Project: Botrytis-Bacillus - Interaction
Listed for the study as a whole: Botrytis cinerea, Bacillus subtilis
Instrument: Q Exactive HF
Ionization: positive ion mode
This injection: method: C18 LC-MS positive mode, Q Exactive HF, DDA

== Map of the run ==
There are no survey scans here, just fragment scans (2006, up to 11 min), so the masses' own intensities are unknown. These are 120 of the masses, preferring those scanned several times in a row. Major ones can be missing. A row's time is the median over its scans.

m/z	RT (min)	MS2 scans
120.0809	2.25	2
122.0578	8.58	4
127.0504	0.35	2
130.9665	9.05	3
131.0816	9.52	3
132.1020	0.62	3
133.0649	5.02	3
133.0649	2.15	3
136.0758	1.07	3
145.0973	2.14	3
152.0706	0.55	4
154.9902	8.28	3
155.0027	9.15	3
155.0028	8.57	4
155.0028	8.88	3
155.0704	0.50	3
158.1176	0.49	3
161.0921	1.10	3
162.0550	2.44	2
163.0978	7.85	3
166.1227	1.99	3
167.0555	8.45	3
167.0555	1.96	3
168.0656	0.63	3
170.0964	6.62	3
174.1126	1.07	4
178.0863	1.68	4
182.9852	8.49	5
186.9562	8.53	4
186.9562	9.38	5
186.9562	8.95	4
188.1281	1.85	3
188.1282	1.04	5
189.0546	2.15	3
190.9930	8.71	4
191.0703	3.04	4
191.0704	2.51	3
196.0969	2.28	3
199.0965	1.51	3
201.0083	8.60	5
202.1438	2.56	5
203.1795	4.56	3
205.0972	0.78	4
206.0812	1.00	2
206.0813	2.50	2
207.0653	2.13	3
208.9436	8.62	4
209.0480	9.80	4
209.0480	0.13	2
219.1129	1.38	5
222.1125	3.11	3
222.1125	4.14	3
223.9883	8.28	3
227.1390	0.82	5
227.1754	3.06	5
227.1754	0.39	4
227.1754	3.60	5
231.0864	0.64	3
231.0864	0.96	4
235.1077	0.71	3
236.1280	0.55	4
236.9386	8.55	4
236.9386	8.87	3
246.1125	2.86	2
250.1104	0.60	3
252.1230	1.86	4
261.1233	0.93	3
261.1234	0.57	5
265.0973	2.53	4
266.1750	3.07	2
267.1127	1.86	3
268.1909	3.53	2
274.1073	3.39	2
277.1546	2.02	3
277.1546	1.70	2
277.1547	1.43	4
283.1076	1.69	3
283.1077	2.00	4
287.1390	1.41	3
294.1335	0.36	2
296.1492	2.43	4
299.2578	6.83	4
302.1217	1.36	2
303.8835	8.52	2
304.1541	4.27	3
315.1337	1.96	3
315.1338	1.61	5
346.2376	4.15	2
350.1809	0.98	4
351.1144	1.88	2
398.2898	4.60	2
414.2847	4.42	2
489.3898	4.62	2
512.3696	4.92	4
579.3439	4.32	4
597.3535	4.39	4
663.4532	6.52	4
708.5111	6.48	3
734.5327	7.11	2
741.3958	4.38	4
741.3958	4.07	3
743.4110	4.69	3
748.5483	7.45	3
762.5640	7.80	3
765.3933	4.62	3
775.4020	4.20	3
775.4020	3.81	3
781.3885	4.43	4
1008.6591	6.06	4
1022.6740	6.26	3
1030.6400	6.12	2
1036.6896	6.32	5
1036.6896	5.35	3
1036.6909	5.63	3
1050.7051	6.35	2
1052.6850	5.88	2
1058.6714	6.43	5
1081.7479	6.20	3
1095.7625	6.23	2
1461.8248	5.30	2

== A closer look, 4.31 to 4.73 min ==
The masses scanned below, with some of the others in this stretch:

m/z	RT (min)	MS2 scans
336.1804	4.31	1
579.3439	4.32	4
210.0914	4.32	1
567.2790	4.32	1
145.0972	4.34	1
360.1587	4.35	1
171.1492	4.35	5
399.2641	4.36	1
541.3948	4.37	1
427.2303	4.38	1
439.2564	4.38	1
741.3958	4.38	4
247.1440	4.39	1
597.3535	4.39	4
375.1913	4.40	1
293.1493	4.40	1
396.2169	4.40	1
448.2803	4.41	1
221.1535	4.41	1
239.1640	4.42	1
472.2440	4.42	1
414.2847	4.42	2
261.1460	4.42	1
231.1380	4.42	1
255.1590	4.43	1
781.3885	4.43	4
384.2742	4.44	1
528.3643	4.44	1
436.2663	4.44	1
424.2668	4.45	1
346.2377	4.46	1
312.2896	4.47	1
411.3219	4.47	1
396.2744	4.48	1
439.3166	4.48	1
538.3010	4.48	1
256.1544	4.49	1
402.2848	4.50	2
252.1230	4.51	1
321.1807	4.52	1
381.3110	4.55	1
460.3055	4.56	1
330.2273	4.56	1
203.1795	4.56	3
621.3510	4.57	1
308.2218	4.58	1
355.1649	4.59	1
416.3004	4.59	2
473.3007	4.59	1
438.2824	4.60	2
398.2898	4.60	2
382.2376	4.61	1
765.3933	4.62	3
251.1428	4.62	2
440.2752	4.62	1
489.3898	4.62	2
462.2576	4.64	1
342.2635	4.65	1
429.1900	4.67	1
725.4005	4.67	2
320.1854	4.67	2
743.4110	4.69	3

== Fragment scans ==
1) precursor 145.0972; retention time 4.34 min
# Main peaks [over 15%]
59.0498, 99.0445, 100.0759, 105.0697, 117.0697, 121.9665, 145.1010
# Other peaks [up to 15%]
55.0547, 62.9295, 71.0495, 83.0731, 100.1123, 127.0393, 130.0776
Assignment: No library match. Ranked ion formulas (unconfirmed): C6H13N2O2+ 0.28. Losses from the precursor: CH3NO to 100.0759. By mass alone: 100.0759 C5H10NO+, 99.0445 C5H7O2+, 71.0495 C4H7O+, 59.0498 C3H7O+, 55.0547 C4H7+.

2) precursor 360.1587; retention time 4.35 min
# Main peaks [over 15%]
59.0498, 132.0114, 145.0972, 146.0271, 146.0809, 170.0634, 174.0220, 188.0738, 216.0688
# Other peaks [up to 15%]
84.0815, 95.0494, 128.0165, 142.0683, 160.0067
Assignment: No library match. Ranked ion formulas (unconfirmed): C15H26N3O5S+ 0.60. If right, neutral C15H25N3O5S, [M+H]+. Assuming C15H26N3O5S+: assigned ions: 216.0688 C9H14NO3S+, 188.0738 C8H14NO2S+, 174.0220 C6H8NO3S+, 170.0634 C8H12NOS+, 160.0067 C5H6NO3S+, 146.0809 C6H12NO3+, 146.0271 C5H8NO2S+, 145.0972 C6H13N2O2+, 142.0683 C7H12NS+, 132.0114 C4H6NO2S+, 128.0165 C5H6NOS+, 95.0494 C6H7O+, 84.0815 C5H10N+, 59.0498 C3H7O+.

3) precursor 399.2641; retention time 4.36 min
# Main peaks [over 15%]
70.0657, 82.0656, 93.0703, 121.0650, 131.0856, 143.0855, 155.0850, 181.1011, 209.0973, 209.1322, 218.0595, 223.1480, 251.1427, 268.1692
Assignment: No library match. Ranked ion formulas (unconfirmed): C24H35N2O3+ 0.71. If right, neutral C24H34N2O3, [M+H]+. Assuming C24H35N2O3+: fragments: 268.1692 C18H22NO+, 251.1427 C18H19O+, 223.1480 C17H19+, 218.0595 C15H8NO+, 209.1322 C16H17+, 209.0973 C15H13O+, 181.1011 C14H13+, 155.0850 C12H11+, 143.0855 C11H11+, 131.0856 C10H11+, 121.0650 C8H9O+, 93.0703 C7H9+, 82.0656 C5H8N+, 70.0657 C4H8N+.

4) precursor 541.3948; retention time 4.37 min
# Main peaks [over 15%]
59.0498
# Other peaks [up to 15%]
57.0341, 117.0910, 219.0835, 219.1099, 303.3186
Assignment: Tentatively PPG (9), CC(O)COC(C)COC(C)COC(C)COC(C)COC(C)COC(C)COC(C)COC(C)CO (C27H56O10, [M+H]+). Confidence 0.69. Likely class: Organooxygen compounds.
Annotated peaks: 57.0341 C3H5O+; 59.0498 C3H7O+; 117.0910 C6H13O2+
Candidates for C27H56O10 [M+H]+, with the chance of each: PPG (9), CC(O)COC(C)COC(C)COC(C)COC(C)COC(C)COC(C)COC(C)COC(C)CO: 0.69; none of these: 0.31

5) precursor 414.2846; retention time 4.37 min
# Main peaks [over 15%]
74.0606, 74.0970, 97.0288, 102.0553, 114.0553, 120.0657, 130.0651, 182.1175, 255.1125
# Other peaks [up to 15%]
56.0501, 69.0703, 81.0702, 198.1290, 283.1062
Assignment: C22H40NO6+; most likely C22H39NO6 as [M+H]+. No structure assigned. Confidence 0.87. Likely class: Carboxylic acids and derivatives.
Annotated peaks: 56.0501 C3H6N+; 69.0703 C5H9+; 74.0606 C3H8NO+; 74.0970 C4H12N+; 81.0702 C6H9+; 97.0288 C5H5O2+; 102.0553 C4H8NO2+; 114.0553 C5H8NO2+; 120.0657 C4H10NO3+; 130.0651 C9H8N+; 182.1175 C10H16NO2+; 198.1290 C14H16N+

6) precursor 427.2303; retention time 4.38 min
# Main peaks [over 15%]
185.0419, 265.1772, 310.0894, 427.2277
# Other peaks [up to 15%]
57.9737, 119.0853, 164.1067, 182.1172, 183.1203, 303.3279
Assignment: Ion formula probably C20H36NaO8+. A better scan would help confirm this. Confidence 0.85.
Annotated peaks: 119.0853 C9H11+; 185.0419 C6H10NaO5+; 265.1772 C14H26NaO3+ (loss of C6H10O5); 427.2277 C20H36NaO8+ precursor

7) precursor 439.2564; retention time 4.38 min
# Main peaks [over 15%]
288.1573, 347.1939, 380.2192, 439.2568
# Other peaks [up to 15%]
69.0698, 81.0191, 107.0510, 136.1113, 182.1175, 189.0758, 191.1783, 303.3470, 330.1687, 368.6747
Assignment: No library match. Ranked ion formulas (unconfirmed): C24H36N2NaO4+ 0.12. By mass alone: 69.0698 C5H9+.

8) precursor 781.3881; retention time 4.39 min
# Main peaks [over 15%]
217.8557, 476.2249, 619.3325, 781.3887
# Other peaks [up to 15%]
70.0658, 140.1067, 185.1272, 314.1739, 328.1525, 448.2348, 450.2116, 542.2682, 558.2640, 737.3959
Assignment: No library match. No formula scored well. By mass alone: 70.0658 C4H8N+. Often a marker: 70.0658 (proline immonium); isomers are possible.

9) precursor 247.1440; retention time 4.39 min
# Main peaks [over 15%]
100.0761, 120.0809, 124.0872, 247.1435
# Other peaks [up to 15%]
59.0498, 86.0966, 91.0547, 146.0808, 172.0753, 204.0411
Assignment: Ion formula probably C14H19N2O2+. Confidence 0.85.
Annotated peaks: 59.0498 C3H7O+ (loss of C11H12N2O); 86.0966 C5H12N+ (loss of C9H7NO2); 91.0547 C7H7+ (loss of C7H12N2O2); 100.0761 C5H10NO+ (loss of C9H9NO); 120.0809 C8H10N+ (loss of C6H9NO2); 172.0753 C11H10NO+ (loss of C3H9NO); 247.1435 C14H19N2O2+ precursor

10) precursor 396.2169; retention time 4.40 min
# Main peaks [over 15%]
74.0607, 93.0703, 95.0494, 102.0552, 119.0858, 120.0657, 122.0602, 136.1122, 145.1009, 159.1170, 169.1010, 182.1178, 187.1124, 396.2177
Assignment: Composition C24H30NO4+; not identified further. Confidence 0.99.
Annotated peaks: 74.0607 C3H8NO+; 93.0703 C7H9+; 95.0494 C6H7O+; 102.0552 C4H8NO2+; 119.0858 C9H11+; 120.0657 C4H10NO3+; 122.0602 C7H8NO+; 136.1122 C9H14N+; 145.1009 C11H13+; 159.1170 C12H15+; 169.1010 C13H13+; 182.1178 C10H16NO2+; 187.1124 C13H15O+; 396.2177 C24H30NO4+ precursor

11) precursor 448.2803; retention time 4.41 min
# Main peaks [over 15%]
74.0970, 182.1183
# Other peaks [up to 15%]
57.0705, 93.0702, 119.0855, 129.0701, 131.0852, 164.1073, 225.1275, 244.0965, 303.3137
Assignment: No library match. Ranked ion formulas (unconfirmed): C24H38N3O5+ 0.73. If right, neutral C24H37N3O5, [M+H]+. Assuming C24H38N3O5+: fragment formulas: 244.0965 C14H14NO3+, 225.1275 C16H17O+, 182.1183 C10H16NO2+, 164.1073 C10H14NO+, 131.0852 C10H11+, 129.0701 C10H9+, 119.0855 C9H11+, 93.0702 C7H9+, 74.0970 C4H12N+, 57.0705 C4H9+.

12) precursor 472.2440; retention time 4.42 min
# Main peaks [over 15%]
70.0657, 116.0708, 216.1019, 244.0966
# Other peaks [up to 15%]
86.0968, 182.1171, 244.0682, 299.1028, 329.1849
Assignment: Ion formula probably C25H34N3O6+. Confidence 0.51.
Annotated peaks: 70.0657 C4H8N+; 86.0968 C5H12N+; 116.0708 C5H10NO2+; 182.1171 C10H16NO2+; 216.1019 C13H14NO2+; 244.0966 C14H14NO3+; 299.1028 C16H15N2O4+ (loss of C9H19NO2)

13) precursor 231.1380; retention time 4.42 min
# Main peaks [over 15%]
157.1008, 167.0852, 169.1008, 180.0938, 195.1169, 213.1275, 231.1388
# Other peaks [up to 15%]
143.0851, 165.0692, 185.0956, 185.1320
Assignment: Composition C15H19O2+; not identified further. Confidence 0.99.
Annotated peaks: 143.0851 C11H11+ (loss of C4H8O2); 157.1008 C12H13+ (loss of C3H6O2); 165.0692 C13H9+; 167.0852 C13H11+; 169.1008 C13H13+ (loss of C2H6O2); 180.0938 C14H12+•; 185.0956 C13H13O+ (loss of C2H6O); 185.1320 C14H17+ (loss of CH2O2); 195.1169 C15H15+ (loss of 2 H2O); 213.1275 C15H17O+ (loss of H2O); 231.1388 C15H19O2+ precursor

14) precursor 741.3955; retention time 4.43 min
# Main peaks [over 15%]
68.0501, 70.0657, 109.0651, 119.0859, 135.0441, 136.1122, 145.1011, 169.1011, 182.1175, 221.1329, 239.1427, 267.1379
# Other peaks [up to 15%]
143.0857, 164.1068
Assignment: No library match. Ranked ion formulas (unconfirmed): C40H57N2O11+ 0.27. By mass alone: 169.1011 C13H13+, 145.1011 C11H13+, 143.0857 C11H11+, 136.1122 C9H14N+, 119.0859 C9H11+, 109.0651 C7H9O+, 70.0657 C4H8N+, 68.0501 C4H6N+. Often a marker: 70.0657 (proline immonium); isomers are possible.

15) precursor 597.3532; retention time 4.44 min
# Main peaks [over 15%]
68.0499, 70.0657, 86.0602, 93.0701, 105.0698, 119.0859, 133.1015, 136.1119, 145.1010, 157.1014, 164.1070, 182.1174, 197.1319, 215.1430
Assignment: Ion formula probably C34H49N2O7+. Confidence 0.63.
Annotated peaks: 68.0499 C4H6N+; 70.0657 C4H8N+; 86.0602 C4H8NO+; 93.0701 C7H9+; 105.0698 C8H9+; 119.0859 C9H11+; 133.1015 C10H13+; 136.1119 C9H14N+; 145.1010 C11H13+; 157.1014 C12H13+; 164.1070 C10H14NO+; 182.1174 C10H16NO2+; 197.1319 C15H17+; 215.1430 C15H19O+

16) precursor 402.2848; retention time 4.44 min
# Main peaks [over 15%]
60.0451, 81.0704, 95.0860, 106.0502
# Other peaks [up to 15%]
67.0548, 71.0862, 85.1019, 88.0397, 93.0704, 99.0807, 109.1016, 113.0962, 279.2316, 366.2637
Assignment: C21H40NO6+; most likely C21H39NO6 as [M+H]+. No structure assigned. Confidence 0.71.
Annotated peaks: 60.0451 C2H6NO+; 67.0548 C5H7+; 71.0862 C5H11+; 81.0704 C6H9+; 85.1019 C6H13+; 88.0397 C3H6NO2+; 93.0704 C7H9+; 95.0860 C7H11+; 99.0807 C6H11O+; 106.0502 C3H8NO3+; 109.1016 C8H13+; 113.0962 C7H13O+; 279.2316 C18H31O2+ (loss of C3H9NO4); 366.2637 C21H36NO4+ (loss of 2 H2O)

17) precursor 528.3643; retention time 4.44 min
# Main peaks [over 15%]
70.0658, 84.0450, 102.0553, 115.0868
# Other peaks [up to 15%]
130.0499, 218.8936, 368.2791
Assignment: C27H50N3O7+; most likely C27H49N3O7 as [M+H]+. No structure assigned. Confidence 0.87. Likely class: Carboxylic acids and derivatives.
Annotated peaks: 70.0658 C4H8N+; 84.0450 C4H6NO+; 102.0553 C4H8NO2+; 115.0868 C5H11N2O+; 130.0499 C5H8NO3+; 368.2791 C21H38NO4+ (loss of C6H12N2O3)

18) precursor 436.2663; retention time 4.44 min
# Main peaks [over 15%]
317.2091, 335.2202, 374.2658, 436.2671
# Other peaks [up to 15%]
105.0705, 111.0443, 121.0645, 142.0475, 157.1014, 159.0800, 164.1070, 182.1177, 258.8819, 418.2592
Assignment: Comes out with scan 5, and together they fit one molecule, C22H39NO6, as [M+H]+ there and [M+Na]+ here. The ion is then C22H39NNaO6+.
Annotated peaks: 105.0705 C8H9+; 111.0443 C6H7O2+; 121.0645 C8H9O+; 142.0475 C4H9NNaO3+; 157.1014 C12H13+; 159.0800 C11H11O+; 164.1070 C10H14NO+; 182.1177 C10H16NO2+; 317.2091 C18H30NaO3+ (loss of C4H9NO3); 335.2202 C18H32NaO4+ (loss of C4H7NO2); 436.2671 C22H39NNaO6+ precursor

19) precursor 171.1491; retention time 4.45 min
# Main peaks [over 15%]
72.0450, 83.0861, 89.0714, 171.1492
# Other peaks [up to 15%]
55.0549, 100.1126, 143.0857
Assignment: C9H19N2O+; most likely C9H18N2O as [M+H]+. No structure assigned. Confidence 0.90.
Annotated peaks: 55.0549 C4H7+ (loss of C5H12N2O); 72.0450 C3H6NO+ (loss of C6H13N); 83.0861 C6H11+ (loss of C3H8N2O); 89.0714 C3H9N2O+ (loss of C6H10); 100.1126 C6H14N+ (loss of C3H5NO); 171.1492 C9H19N2O+ precursor
Candidates for C9H18N2O [M+H]+, with the chance of each: 3-Cyclohexyl-1,1-dimethylurea, CN(C)C(=O)NC1CCCCC1: 0.28; none of these: 0.72

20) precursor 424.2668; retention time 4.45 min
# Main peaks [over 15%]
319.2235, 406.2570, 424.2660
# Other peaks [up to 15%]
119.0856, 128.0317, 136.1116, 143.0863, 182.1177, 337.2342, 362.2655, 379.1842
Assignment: Comes out with scan 16, and together they fit one molecule, C21H39NO6, as [M+H]+ there and [M+Na]+ here. The ion is then C21H39NNaO6+.
Annotated peaks: 119.0856 C9H11+; 128.0317 C3H7NNaO3+; 136.1116 C9H14N+; 143.0863 C11H11+; 182.1177 C10H16NO2+; 406.2570 C21H37NNaO5+ (loss of H2O); 424.2660 C21H39NNaO6+ precursor
Candidates for C21H39NO6 [M+Na]+, with the chance of each: O=C(O)CCCCCCCCCCCCCCCCC(=O)NC(CO)C(=O)O (in silico): 0.11; O=C(CCCCCCCC1OC1CCCCCCCCO)NC(CO)C(=O)O (in silico): 0.04; none of these: 0.85

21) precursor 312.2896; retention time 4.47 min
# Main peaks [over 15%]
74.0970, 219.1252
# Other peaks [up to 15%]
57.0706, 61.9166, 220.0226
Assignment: Composition C19H38NO2+; not identified further. Confidence 0.99.
Annotated peaks: 57.0706 C4H9+; 74.0970 C4H12N+

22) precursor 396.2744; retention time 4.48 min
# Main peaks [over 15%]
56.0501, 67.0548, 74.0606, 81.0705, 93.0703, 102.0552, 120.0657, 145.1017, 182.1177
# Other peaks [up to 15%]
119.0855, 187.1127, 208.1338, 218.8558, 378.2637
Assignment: Appears at about the same time as scan 5, and the two masses fit one molecule, C22H39NO6, as [M+H]+ there and [M+H-H2O]+ here. So this ion is probably C22H38NO5+.
Annotated peaks: 56.0501 C3H6N+; 67.0548 C5H7+; 74.0606 C3H8NO+; 81.0705 C6H9+; 93.0703 C7H9+; 102.0552 C4H8NO2+; 119.0855 C9H11+; 120.0657 C4H10NO3+; 145.1017 C11H13+; 208.1338 C12H18NO2+ (loss of C10H20O3); 378.2637 C22H36NO4+ (loss of H2O)

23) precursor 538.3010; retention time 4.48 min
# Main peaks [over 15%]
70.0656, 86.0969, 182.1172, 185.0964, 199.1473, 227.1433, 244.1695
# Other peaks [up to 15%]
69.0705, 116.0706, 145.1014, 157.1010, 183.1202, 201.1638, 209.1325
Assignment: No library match. Ranked ion formulas (unconfirmed): C28H44NO9+ 0.80. Assuming C28H44NO9+: assigned product ions: 244.1695 C16H22NO+, 227.1433 C16H19O+, 209.1325 C16H17+, 201.1638 C15H21+, 185.0964 C13H13O+, 182.1172 C10H16NO2+, 157.1010 C12H13+, 145.1014 C11H13+, 69.0705 C5H9+.

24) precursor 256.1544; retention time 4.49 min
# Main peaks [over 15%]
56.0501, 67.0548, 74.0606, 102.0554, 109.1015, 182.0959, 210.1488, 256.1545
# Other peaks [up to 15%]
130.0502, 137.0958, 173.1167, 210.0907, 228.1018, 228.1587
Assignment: Composition C13H22NO4+; not identified further. Confidence 0.99.
Annotated peaks: 56.0501 C3H6N+; 67.0548 C5H7+ (loss of C8H15NO4); 74.0606 C3H8NO+ (loss of C10H14O3); 102.0554 C4H8NO2+ (loss of C9H14O2); 109.1015 C8H13+ (loss of C5H9NO4); 130.0502 C5H8NO3+ (loss of C8H14O); 137.0958 C9H13O+ (loss of C4H9NO3); 173.1167 C9H17O3+ (loss of C4H5NO); 210.1488 C12H20NO2+ (loss of CH2O2); 256.1545 C13H22NO4+ precursor

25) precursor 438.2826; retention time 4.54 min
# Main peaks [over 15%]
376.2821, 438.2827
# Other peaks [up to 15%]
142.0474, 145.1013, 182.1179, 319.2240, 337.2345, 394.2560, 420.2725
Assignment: C22H41NNaO6+; most likely C22H41NO6 as [M+Na]+. No structure assigned. Confidence 0.97.
Annotated peaks: 142.0474 C4H9NNaO3+; 145.1013 C11H13+; 182.1179 C10H16NO2+; 319.2240 C18H32NaO3+ (loss of C4H9NO3); 337.2345 C18H34NaO4+ (loss of C4H7NO2); 376.2821 C21H39NNaO3+ (loss of CH2O3); 394.2560 C20H37NNaO5+ (loss of C2H4O); 420.2725 C22H39NNaO5+ (loss of H2O); 438.2827 C22H41NNaO6+ precursor
Candidates for C22H41NO6 [M+Na]+, with the chance of each: CC(O)C(NC(=O)CCCCCCCC1OC1CCCCCCCCO)C(=O)O (in silico): 0.07; CC(O)C(NC(=O)CCCCCCCCCCCCCCCCC(=O)O)C(=O)O (in silico): 0.06; none of these: 0.87

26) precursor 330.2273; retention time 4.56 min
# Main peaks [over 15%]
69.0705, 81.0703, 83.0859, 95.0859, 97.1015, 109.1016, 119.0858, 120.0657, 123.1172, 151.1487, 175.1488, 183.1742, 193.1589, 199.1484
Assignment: C17H32NO5+; most likely C17H31NO5 as [M+H]+. No structure assigned. Confidence 0.73.
Annotated peaks: 69.0705 C5H9+; 81.0703 C6H9+; 83.0859 C6H11+; 95.0859 C7H11+; 97.1015 C7H13+; 109.1016 C8H13+; 119.0858 C9H11+; 120.0657 C4H10NO3+; 123.1172 C9H15+; 151.1487 C11H19+ (loss of C6H13NO5); 175.1488 C13H19+; 183.1742 C12H23O+ (loss of C5H9NO4); 193.1589 C13H21O+ (loss of C4H11NO4); 199.1484 C15H19+

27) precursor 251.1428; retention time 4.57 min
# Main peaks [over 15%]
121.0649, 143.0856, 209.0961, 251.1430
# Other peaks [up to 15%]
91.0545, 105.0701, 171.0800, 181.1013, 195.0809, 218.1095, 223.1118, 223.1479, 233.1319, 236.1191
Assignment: Composition C18H19O+; not identified further. May be an in-source fragment. Confidence 0.99.
Annotated peaks: 91.0545 C7H7+ (loss of C11H12O); 105.0701 C8H9+ (loss of C10H10O); 121.0649 C8H9O+ (loss of C10H10); 143.0856 C11H11+ (loss of C7H8O); 171.0800 C12H11O+ (loss of C6H8); 181.1013 C14H13+ (loss of C4H6O); 195.0809 C14H11O+ (loss of C4H8); 209.0961 C15H13O+ (loss of C3H6); 218.1095 C17H14+•; 223.1118 C16H15O+ (loss of C2H4); 223.1479 C17H19+ (loss of CO); 236.1191 C17H16O+•; 251.1430 C18H19O+ precursor

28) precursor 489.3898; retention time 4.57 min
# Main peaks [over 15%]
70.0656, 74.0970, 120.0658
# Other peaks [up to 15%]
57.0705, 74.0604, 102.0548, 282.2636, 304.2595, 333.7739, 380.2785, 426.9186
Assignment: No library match. Ranked ion formulas (unconfirmed): C26H53N2O6+ 0.56. Assuming C26H53N2O6+: fragments: 120.0658 C4H10NO3+, 102.0548 C4H8NO2+, 74.0970 C4H12N+, 74.0604 C3H8NO+, 70.0656 C4H8N+, 57.0705 C4H9+.

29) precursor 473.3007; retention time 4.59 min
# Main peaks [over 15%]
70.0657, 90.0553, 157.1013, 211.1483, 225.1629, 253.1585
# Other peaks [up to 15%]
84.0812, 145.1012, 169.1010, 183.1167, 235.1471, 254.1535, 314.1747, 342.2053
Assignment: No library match. Ranked ion formulas (unconfirmed): C27H41N2O5+ 0.52. Assuming C27H41N2O5+: assigned ions: 314.1747 C19H24NO3+, 254.1535 C17H20NO+, 253.1585 C18H21O+, 211.1483 C16H19+, 183.1167 C14H15+, 169.1010 C13H13+, 157.1013 C12H13+, 145.1012 C11H13+, 90.0553 C3H8NO2+, 84.0812 C5H10N+, 70.0657 C4H8N+.

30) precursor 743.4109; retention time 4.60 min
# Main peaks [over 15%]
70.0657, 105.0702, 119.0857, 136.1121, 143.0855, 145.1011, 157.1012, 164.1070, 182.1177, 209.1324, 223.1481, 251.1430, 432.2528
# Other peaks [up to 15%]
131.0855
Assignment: Ion formula probably C40H59N2O11+. Confidence 0.59.
Annotated peaks: 70.0657 C4H8N+; 105.0702 C8H9+; 119.0857 C9H11+; 131.0855 C10H11+; 136.1121 C9H14N+; 143.0855 C11H11+; 145.1011 C11H13+; 157.1012 C12H13+; 164.1070 C10H14NO+; 182.1177 C10H16NO2+; 209.1324 C16H17+; 223.1481 C17H19+; 251.1430 C18H19O+; 432.2528 C28H34NO3+

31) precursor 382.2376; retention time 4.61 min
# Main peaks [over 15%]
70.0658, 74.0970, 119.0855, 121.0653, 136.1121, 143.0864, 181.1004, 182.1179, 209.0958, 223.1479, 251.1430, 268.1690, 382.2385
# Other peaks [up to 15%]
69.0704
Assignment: Composition C24H32NO3+; not identified further. Confidence 0.96.
Annotated peaks: 69.0704 C5H9+; 70.0658 C4H8N+; 74.0970 C4H12N+; 119.0855 C9H11+; 121.0653 C8H9O+; 136.1121 C9H14N+; 143.0864 C11H11+; 182.1179 C10H16NO2+; 209.0958 C15H13O+ (loss of C9H19NO2); 223.1479 C17H19+ (loss of C7H13NO3); 251.1430 C18H19O+ (loss of C6H13NO2); 382.2385 C24H32NO3+ precursor

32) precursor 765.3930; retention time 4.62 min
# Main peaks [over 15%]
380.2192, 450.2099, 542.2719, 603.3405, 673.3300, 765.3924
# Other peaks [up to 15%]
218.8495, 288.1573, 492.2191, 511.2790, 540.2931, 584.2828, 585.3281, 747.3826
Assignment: Tentatively CC(C=CC=CC=CCNC(=O)C(CC(C)C)OC1OC(CO)C(O)C(O)C1O)=CC=CC=C(C)C(O)CC(=O)NC(C)=CC=CC=CC(C)C(=O)O or a related isomer (C40H58N2O11, [M+Na]+). Confidence 0.53. Likely class: Fatty Acyls.
Annotated peaks: 288.1573 C15H23NNaO3+; 380.2192 C22H31NNaO3+; 450.2099 C21H33NNaO8+; 511.2790 C27H40N2NaO6+; 540.2931 C29H43NNaO7+; 542.2719 C28H41NNaO8+; 584.2828 C30H43NNaO9+ (loss of C10H15NO2); 585.3281 C30H49O11+ (loss of C10H9N2Na); 603.3405 C34H48N2NaO6+ (loss of C6H10O5); 673.3300 C33H50N2NaO11+ (loss of C7H8); 747.3826 C40H56N2NaO10+ (loss of H2O); 765.3924 C40H58N2NaO11+ precursor

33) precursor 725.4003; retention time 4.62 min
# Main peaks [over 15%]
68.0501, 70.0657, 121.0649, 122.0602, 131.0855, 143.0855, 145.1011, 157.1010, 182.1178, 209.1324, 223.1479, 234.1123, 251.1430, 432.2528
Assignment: Ion formula probably C40H57N2O10+. Confidence 0.59.
Annotated peaks: 68.0501 C4H6N+; 70.0657 C4H8N+; 121.0649 C8H9O+; 122.0602 C7H8NO+; 131.0855 C10H11+; 143.0855 C11H11+; 145.1011 C11H13+; 157.1010 C12H13+; 182.1178 C10H16NO2+; 209.1324 C16H17+; 223.1479 C17H19+; 234.1123 C13H16NO3+; 251.1430 C18H19O+; 432.2528 C28H34NO3+

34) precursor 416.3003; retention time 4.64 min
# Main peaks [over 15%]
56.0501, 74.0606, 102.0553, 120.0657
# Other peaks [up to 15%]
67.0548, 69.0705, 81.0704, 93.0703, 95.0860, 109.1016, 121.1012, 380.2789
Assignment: Elutes with scan 25, and together they fit one molecule, C22H41NO6, as [M+Na]+ there and [M+H]+ here. So this ion is probably C22H42NO6+.
Annotated peaks: 56.0501 C3H6N+; 67.0548 C5H7+; 69.0705 C5H9+; 74.0606 C3H8NO+; 81.0704 C6H9+; 93.0703 C7H9+; 95.0860 C7H11+; 102.0553 C4H8NO2+; 109.1016 C8H13+; 120.0657 C4H10NO3+; 121.1012 C9H13+; 380.2789 C22H38NO4+ (loss of 2 H2O)

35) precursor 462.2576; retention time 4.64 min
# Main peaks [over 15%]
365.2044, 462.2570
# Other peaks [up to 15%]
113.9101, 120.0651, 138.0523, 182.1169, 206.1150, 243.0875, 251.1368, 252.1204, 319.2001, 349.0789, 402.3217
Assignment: C22H37N3NaO6+; most likely C22H37N3O6 as [M+Na]+. No structure assigned. Confidence 0.97. Likely class: Carboxylic acids and derivatives.
Annotated peaks: 120.0651 C4H10NO3+; 138.0523 C5H9NNaO2+; 182.1169 C10H16NO2+; 206.1150 C10H17NNaO2+; 243.0875 C11H15O6+; 251.1368 C11H20N2NaO3+; 319.2001 C16H28N2NaO3+ (loss of C6H9NO3); 365.2044 C17H30N2NaO5+ (loss of C5H7NO); 462.2570 C22H37N3NaO6+ precursor

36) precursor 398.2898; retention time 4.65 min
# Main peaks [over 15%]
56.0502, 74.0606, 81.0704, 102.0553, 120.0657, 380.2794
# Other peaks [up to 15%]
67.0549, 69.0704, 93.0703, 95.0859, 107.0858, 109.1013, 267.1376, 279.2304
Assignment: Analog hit: FA 16:1 amide of homoserine | [M+H]+ | delta +42.0106 | +C2H2O. That gives C22H39NO5 ([M+H]+).
Annotated peaks: 56.0502 C3H6N+; 67.0549 C5H7+; 69.0704 C5H9+; 74.0606 C3H8NO+; 81.0704 C6H9+; 93.0703 C7H9+; 95.0859 C7H11+; 102.0553 C4H8NO2+; 107.0858 C8H11+; 109.1013 C8H13+; 120.0657 C4H10NO3+; 380.2794 C22H38NO4+ (loss of H2O)

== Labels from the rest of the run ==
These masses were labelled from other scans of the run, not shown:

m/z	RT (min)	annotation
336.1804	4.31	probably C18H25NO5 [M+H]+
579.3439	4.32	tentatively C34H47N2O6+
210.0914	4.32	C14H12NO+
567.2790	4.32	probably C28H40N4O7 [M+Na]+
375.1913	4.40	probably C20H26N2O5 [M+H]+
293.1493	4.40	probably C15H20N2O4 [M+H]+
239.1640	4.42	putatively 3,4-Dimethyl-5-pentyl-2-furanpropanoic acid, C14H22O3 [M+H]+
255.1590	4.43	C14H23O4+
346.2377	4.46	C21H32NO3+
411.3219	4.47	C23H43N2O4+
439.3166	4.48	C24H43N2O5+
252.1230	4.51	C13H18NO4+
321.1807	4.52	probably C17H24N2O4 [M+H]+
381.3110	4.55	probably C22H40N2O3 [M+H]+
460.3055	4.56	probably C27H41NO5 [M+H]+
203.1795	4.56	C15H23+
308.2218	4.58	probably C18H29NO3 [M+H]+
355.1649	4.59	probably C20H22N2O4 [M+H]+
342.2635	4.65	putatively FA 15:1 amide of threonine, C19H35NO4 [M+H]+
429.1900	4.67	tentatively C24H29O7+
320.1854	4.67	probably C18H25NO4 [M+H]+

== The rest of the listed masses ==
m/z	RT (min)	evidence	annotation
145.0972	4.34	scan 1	unknown
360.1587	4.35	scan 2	unknown
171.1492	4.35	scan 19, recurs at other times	probably C9H18N2O [M+H]+ (perhaps background, or a peak's tail)
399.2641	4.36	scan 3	unknown
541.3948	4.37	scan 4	tentatively PPG (9), C27H56O10 [M+H]+, usually a lab contaminant
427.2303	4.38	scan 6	tentatively C20H36NaO8+
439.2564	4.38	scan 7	unknown
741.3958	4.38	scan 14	unknown
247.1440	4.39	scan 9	tentatively C14H19N2O2+
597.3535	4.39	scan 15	tentatively C34H49N2O7+
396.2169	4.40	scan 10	C24H30NO4+
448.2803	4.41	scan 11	unknown
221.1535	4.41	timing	probably [M+H-H2O]+ of the molecule that gives 239.1640 (putatively 3,4-Dimethyl-5-pentyl-2-furanpropanoic acid)
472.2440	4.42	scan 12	tentatively C25H34N3O6+
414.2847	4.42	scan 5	probably C22H39NO6 [M+H]+
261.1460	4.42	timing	probably [M+Na]+ of the molecule that gives 239.1640 (putatively 3,4-Dimethyl-5-pentyl-2-furanpropanoic acid)
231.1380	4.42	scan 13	C15H19O2+
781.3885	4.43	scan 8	unknown
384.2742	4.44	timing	probably [M+H-H2O]+ of the molecule that gives 402.2848 (C21H39NO6)
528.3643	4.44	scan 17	probably C27H49N3O7 [M+H]+
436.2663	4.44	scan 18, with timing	probably [M+Na]+ of the molecule that gives 414.2847 (C22H39NO6)
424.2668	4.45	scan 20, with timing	probably [M+Na]+ of the molecule that gives 402.2848 (C21H39NO6)
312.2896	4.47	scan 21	C19H38NO2+
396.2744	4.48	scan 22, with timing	probably [M+H-H2O]+ of the molecule that gives 414.2847 (C22H39NO6)
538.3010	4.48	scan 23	unknown
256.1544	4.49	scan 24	C13H22NO4+
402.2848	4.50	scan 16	probably C21H39NO6 [M+H]+
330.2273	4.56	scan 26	probably C17H31NO5 [M+H]+
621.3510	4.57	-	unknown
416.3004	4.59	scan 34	probably C22H41NO6 [M+H]+
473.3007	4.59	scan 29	unknown
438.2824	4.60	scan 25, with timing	probably [M+Na]+ of the molecule that gives 416.3004 (C22H41NO6)
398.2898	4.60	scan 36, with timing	probably [M+H-H2O]+ of the molecule that gives 416.3004 (C22H41NO6)
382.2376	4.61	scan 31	C24H32NO3+
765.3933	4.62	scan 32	tentatively CC(C=CC=CC=CCNC(=O)C(CC(C)C)OC1OC(CO)C(O)C(O)C1O)=CC=CC=C(C)C(O)CC(=O)NC(C)=CC=CC=CC(C)C(=O)O or an isomer, C40H58N2O11 [M+Na]+
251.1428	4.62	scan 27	C18H19O+
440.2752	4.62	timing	probably [M+H]+ of the molecule that gives 462.2576 (C22H37N3O6)
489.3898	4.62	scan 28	unknown
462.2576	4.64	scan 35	probably C22H37N3O6 [M+Na]+
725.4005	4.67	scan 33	tentatively C40H57N2O10+
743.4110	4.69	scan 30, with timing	probably [M+H]+ of the molecule that gives 765.3933 (C40H58N2O11)

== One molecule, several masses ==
- At 4.42 min, 3 masses probably come from one molecule, putatively 3,4-Dimethyl-5-pentyl-2-furanpropanoic acid (C14H22O3): 239.1640 [M+H]+, 261.1460 [M+Na]+ and 221.1535 [M+H-H2O]+.
- At 4.42 min, 3 masses probably come from one molecule, C22H39NO6: 414.2847 [M+H]+, 436.2663 [M+Na]+ and 396.2744 [M+H-H2O]+.
- At 4.50 min, 3 masses probably come from one molecule, C21H39NO6: 402.2848 [M+H]+, 424.2668 [M+Na]+ and 384.2742 [M+H-H2O]+.
- At 4.59 min, 3 masses probably come from one molecule, C22H41NO6: 416.3004 [M+H]+, 438.2824 [M+Na]+ and 398.2898 [M+H-H2O]+.
- At 4.62 min, 2 masses probably come from one molecule, tentatively CC(C=CC=CC=CCNC(=O)C(CC(C)C)OC1OC(CO)C(O)C(O)C1O)=CC=CC=C(C)C(O)CC(=O)NC(C)=CC=CC=CC(C)C(=O)O or an isomer (C40H58N2O11): 765.3933 [M+Na]+ and 743.4110 [M+H]+.
- At 4.64 min, 2 masses probably come from one molecule, C22H37N3O6: 462.2576 [M+Na]+ and 440.2752 [M+H]+.